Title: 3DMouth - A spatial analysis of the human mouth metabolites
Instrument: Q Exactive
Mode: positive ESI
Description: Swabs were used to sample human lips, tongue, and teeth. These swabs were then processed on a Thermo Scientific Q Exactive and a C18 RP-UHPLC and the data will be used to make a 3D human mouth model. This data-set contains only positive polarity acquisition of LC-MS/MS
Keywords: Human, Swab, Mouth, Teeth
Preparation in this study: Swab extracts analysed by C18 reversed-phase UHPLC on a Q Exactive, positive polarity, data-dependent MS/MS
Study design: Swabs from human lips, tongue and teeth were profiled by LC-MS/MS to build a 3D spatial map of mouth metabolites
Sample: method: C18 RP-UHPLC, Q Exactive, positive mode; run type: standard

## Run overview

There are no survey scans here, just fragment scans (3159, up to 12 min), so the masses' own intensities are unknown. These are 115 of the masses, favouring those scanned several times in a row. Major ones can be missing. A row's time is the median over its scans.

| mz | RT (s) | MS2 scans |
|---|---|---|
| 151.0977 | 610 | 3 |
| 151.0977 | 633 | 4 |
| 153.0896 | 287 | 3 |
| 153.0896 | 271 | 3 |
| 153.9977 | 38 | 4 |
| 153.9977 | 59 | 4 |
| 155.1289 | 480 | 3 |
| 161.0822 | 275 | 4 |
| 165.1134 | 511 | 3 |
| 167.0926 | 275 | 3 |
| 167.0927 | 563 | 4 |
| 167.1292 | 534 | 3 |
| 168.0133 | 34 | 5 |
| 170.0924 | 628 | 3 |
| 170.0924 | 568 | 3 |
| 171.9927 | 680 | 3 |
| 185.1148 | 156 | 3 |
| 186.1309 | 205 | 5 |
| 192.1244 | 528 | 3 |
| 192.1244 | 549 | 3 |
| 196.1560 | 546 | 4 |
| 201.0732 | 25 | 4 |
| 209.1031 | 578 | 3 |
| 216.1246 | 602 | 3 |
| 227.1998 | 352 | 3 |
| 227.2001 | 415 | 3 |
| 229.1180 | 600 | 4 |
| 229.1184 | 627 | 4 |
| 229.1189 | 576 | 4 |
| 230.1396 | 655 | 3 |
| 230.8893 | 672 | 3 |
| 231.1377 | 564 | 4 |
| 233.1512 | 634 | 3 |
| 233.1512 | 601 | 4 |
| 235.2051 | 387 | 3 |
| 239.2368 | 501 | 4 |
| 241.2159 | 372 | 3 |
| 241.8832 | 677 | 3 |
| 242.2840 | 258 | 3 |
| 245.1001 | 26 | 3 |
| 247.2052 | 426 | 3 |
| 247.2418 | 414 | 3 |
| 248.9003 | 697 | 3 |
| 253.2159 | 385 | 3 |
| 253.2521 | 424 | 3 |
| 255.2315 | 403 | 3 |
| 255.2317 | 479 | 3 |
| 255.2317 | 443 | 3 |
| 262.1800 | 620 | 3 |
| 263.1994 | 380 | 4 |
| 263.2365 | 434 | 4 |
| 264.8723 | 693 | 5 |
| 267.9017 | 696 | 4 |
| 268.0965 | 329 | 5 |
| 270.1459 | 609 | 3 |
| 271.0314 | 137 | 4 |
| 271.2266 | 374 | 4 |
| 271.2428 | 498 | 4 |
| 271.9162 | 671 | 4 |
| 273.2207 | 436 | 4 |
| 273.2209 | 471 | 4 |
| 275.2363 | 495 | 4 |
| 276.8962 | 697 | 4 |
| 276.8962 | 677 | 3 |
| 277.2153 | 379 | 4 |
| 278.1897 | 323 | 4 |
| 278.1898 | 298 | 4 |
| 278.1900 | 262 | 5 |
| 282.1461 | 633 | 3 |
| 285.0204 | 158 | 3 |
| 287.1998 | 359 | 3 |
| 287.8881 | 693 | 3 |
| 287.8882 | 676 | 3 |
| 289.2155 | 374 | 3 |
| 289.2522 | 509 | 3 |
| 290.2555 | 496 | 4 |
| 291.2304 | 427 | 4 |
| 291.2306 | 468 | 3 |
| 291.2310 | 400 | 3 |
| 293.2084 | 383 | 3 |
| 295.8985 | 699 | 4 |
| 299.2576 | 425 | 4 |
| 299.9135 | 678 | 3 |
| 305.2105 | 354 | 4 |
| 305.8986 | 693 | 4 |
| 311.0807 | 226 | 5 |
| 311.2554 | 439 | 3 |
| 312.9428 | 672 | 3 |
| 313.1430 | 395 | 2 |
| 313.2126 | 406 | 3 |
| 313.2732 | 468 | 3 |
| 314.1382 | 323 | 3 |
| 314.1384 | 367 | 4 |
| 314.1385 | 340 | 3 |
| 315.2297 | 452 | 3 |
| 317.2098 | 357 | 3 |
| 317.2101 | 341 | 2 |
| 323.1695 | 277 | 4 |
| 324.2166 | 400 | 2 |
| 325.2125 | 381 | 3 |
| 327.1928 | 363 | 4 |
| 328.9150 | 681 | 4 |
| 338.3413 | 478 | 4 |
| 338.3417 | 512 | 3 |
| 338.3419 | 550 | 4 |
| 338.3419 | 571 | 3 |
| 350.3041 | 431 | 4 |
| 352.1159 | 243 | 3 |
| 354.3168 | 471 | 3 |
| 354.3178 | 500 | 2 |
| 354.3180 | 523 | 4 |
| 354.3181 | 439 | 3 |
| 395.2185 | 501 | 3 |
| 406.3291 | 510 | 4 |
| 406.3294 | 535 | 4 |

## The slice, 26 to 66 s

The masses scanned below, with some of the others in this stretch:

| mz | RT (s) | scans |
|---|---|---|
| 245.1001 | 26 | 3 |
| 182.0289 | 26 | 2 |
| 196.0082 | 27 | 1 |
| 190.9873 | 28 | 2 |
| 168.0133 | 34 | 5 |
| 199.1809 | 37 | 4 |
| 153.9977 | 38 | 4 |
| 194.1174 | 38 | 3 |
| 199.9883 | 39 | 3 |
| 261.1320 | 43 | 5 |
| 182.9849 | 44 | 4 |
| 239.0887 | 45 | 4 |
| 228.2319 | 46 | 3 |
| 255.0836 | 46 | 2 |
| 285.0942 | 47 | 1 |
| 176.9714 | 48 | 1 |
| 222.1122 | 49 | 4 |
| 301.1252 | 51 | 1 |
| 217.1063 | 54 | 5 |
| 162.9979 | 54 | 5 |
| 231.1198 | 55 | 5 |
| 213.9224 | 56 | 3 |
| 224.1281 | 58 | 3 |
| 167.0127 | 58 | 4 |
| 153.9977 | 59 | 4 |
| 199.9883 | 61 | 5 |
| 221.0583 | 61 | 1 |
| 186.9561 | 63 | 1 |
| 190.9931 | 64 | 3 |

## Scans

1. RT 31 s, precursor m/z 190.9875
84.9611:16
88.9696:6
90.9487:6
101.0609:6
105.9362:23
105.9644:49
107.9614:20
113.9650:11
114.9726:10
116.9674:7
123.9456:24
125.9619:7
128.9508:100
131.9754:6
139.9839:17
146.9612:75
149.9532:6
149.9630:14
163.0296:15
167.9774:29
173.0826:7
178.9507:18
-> Reads as inorganic or metal-containing ion. Estimated probability 0.80.

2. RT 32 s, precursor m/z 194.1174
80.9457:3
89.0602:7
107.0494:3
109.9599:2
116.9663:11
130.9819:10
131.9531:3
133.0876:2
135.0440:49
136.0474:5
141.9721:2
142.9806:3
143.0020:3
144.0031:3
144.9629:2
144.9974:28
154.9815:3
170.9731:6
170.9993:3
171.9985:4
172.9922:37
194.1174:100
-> Ion formula probably C11H16NO2+.

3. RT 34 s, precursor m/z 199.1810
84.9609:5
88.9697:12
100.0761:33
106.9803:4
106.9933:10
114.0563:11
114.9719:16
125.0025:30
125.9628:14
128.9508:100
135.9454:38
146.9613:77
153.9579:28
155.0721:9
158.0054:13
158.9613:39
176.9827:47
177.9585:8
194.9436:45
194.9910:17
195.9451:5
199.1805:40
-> Ion formula probably C11H23N2O+. This spectrum alone may not be enough to confirm it. Some main peaks are unassigned, so the spectrum may be mixed.

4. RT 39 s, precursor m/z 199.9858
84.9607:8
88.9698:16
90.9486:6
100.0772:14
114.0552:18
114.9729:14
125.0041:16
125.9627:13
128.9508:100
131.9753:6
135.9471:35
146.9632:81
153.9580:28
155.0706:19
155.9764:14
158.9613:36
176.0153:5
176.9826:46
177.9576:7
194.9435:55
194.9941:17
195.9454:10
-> Reads as inorganic or metal-containing ion. Estimated probability 0.80.

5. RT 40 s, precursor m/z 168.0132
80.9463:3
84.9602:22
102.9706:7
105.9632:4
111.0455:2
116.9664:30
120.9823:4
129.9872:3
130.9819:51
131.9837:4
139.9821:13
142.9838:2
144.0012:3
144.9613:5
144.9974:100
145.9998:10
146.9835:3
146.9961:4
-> Reads as inorganic or metal-containing ion. Estimated probability 0.80.

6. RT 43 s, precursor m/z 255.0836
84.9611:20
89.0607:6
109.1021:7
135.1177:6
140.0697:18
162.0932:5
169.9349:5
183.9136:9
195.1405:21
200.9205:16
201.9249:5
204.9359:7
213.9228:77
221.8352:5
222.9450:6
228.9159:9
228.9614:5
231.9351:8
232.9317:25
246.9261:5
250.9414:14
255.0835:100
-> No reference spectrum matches. No confident formula. Fragments with one fitting formula: 89.0607 C4H9O2+.

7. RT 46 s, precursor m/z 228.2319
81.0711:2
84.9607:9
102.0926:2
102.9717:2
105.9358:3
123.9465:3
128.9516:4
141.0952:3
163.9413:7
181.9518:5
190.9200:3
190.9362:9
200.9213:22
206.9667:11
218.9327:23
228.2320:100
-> Reads as inorganic or metal-containing ion. Estimated probability 0.80.

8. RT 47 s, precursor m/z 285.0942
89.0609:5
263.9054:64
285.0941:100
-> Ion formula probably C11H18NaO7+. Another ion of the same compound would help confirm this.

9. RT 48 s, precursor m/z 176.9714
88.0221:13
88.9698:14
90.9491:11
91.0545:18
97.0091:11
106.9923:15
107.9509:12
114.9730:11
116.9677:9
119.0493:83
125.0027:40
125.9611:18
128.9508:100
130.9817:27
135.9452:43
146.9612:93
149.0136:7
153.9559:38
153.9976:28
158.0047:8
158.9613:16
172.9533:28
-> Reads as inorganic or metal-containing ion. Estimated probability 0.80.

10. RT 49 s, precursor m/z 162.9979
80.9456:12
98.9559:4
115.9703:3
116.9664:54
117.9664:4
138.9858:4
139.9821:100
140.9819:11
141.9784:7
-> Reads as inorganic or metal-containing ion. Estimated probability 0.80.

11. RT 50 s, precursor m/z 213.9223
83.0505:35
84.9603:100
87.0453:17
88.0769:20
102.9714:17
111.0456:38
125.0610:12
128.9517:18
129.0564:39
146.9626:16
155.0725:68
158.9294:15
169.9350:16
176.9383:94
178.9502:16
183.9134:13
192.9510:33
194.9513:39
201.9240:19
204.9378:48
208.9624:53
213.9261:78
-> Reads as iron adduct ion (FeC5H3N2O2Cl+). Estimated probability 0.87.

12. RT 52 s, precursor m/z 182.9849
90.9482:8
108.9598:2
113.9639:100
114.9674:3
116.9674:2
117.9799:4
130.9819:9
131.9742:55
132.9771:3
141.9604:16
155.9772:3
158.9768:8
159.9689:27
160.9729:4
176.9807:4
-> Reads as inorganic or metal-containing ion. Estimated probability 0.80.

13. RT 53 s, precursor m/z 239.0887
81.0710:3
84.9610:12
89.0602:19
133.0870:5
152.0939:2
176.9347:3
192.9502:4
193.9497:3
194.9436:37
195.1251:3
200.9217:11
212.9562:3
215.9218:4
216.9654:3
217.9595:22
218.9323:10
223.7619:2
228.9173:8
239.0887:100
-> Ion formula probably C10H16NaO5+. Another ion of the same compound would help confirm this.

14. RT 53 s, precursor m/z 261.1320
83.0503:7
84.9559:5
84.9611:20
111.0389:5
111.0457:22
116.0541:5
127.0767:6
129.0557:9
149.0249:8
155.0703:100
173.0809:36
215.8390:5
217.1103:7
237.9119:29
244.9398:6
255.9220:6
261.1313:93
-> [M+Na]+ of C10H22O6, probably pentaethylene glycol, OCCOCCOCCOCCOCCO. Estimated probability 0.80. Class: Organooxygen compounds. Another ion of the same compound would help confirm this.
Peaks: m/z 83.0503 C5H7O+ | m/z 127.0767 C7H11O2+ | m/z 129.0557 C6H9O3+ | m/z 155.0703 C8H11O3+ | m/z 173.0809 C8H13O4+ | m/z 261.1313 C10H22NaO6+ (precursor)

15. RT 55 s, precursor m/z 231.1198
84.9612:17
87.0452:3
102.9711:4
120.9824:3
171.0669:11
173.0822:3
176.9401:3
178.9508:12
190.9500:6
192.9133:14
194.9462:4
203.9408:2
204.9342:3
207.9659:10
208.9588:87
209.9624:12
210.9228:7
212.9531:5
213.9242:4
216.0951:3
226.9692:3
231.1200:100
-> Ion formula probably C9H20NaO5+. A better scan would help confirm this. Some main peaks are unassigned, so the spectrum may be mixed.

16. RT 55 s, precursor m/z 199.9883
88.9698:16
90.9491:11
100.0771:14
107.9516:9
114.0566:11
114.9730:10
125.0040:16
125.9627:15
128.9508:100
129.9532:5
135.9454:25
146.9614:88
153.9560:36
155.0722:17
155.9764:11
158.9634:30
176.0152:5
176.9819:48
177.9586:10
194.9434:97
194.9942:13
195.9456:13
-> Reads as inorganic or metal-containing ion. Estimated probability 0.80.

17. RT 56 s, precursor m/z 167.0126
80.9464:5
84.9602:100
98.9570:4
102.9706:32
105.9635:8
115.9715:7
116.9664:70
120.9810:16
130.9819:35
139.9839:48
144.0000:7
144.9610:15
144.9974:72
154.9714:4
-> Reads as inorganic or metal-containing ion. Estimated probability 0.80.

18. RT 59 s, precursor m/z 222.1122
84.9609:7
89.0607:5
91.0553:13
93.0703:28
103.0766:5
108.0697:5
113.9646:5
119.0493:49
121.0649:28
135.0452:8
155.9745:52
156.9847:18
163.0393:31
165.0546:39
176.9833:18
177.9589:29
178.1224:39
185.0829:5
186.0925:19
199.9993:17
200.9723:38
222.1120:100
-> Ion formula C12H16NO3+; adduct and structure open. Estimated probability 0.96.
Peaks: m/z 91.0553 C7H7+ | m/z 93.0703 C7H9+ | m/z 103.0766 C5H11O2+ | m/z 119.0493 C8H7O+ | m/z 121.0649 C8H9O+ | m/z 135.0452 C8H7O2+ loss of C4H9NO | m/z 163.0393 C9H7O3+ loss of C3H9N | m/z 165.0546 C9H9O3+ loss of C3H7N | m/z 178.1224 C11H16NO+ loss of CO2 | m/z 186.0925 C12H12NO+ loss of 2 H2O | m/z 222.1120 C12H16NO3+ (precursor)

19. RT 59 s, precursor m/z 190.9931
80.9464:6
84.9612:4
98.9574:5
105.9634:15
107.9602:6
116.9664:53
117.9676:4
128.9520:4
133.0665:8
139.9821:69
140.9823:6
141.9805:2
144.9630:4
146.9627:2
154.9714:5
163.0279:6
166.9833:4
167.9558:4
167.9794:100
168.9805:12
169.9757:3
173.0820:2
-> Reads as inorganic or metal-containing ion. Estimated probability 0.80.

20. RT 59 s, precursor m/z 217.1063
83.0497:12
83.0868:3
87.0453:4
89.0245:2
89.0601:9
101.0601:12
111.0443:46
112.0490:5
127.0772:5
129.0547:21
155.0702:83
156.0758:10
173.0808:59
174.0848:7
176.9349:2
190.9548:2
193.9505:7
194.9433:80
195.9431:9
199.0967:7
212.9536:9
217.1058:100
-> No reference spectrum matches. No confident formula. Fragments with one fitting formula: 101.0601 C5H9O2+, 89.0601 C4H9O2+, 83.0497 C5H7O+.

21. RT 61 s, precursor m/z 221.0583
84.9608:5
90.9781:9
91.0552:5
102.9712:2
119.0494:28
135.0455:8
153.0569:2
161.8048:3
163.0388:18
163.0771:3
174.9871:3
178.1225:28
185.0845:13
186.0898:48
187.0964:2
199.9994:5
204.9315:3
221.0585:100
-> Ion formula probably C10H10ClN4+. This spectrum alone may not be enough to confirm it.

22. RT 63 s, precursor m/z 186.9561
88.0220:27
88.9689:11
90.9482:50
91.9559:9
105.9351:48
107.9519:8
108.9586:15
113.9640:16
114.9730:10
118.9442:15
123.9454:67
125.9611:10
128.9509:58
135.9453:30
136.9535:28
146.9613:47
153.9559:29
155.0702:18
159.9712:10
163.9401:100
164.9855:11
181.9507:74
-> Reads as inorganic or metal-containing ion. Estimated probability 0.80.

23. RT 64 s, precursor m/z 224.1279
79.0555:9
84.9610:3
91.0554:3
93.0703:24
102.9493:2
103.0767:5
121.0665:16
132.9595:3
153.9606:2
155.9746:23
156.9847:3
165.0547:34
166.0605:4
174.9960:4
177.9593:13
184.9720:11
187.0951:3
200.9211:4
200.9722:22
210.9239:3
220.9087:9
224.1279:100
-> Ion formula probably C12H18NO3+. A better scan would help confirm this.

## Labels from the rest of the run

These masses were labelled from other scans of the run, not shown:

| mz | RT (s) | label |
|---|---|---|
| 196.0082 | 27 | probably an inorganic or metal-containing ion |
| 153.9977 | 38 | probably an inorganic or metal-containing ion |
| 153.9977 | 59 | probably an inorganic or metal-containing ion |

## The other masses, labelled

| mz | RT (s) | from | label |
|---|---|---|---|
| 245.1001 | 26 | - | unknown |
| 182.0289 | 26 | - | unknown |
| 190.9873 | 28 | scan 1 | probably an inorganic or metal-containing ion |
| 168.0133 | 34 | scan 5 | probably an inorganic or metal-containing ion |
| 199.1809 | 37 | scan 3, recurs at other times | tentatively C11H23N2O+ (the spectrum may be mixed) (perhaps background, or a peak's tail) |
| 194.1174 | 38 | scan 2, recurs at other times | tentatively C11H16NO2+ (perhaps background, or a peak's tail) |
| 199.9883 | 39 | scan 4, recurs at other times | probably an inorganic or metal-containing ion (perhaps background, or a peak's tail) |
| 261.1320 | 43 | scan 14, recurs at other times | likely pentaethylene glycol, C10H22O6 [M+Na]+, usually a lab contaminant (perhaps background, or a peak's tail) |
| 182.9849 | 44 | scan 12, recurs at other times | probably an inorganic or metal-containing ion (perhaps background, or a peak's tail) |
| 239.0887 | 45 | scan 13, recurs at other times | tentatively C10H16NaO5+ (perhaps background, or a peak's tail) |
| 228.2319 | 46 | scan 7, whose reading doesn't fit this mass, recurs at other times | unknown (perhaps background, or a peak's tail) |
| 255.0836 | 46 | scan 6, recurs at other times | unknown (perhaps background, or a peak's tail) |
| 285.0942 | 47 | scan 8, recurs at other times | tentatively C11H18NaO7+ (perhaps background, or a peak's tail) |
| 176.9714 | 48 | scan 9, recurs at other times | probably an inorganic or metal-containing ion (perhaps background, or a peak's tail) |
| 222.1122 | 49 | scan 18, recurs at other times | C12H16NO3+ (perhaps background, or a peak's tail) |
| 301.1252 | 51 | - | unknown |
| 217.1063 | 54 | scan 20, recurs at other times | unknown (perhaps background, or a peak's tail) |
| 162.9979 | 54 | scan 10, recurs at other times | probably an inorganic or metal-containing ion (perhaps background, or a peak's tail) |
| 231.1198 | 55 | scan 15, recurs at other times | tentatively C9H20NaO5+ (the spectrum may be mixed) (perhaps background, or a peak's tail) |
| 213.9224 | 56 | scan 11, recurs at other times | probably an iron adduct ion (perhaps background, or a peak's tail) |
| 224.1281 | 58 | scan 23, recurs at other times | tentatively C12H18NO3+ (perhaps background, or a peak's tail) |
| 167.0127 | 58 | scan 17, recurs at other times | probably an inorganic or metal-containing ion (perhaps background, or a peak's tail) |
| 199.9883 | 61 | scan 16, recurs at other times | probably an inorganic or metal-containing ion (perhaps background, or a peak's tail) |
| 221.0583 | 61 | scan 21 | tentatively C10H10ClN4+ |
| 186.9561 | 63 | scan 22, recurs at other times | probably an inorganic or metal-containing ion (perhaps background, or a peak's tail) |
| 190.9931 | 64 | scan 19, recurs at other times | probably an inorganic or metal-containing ion (perhaps background, or a peak's tail) |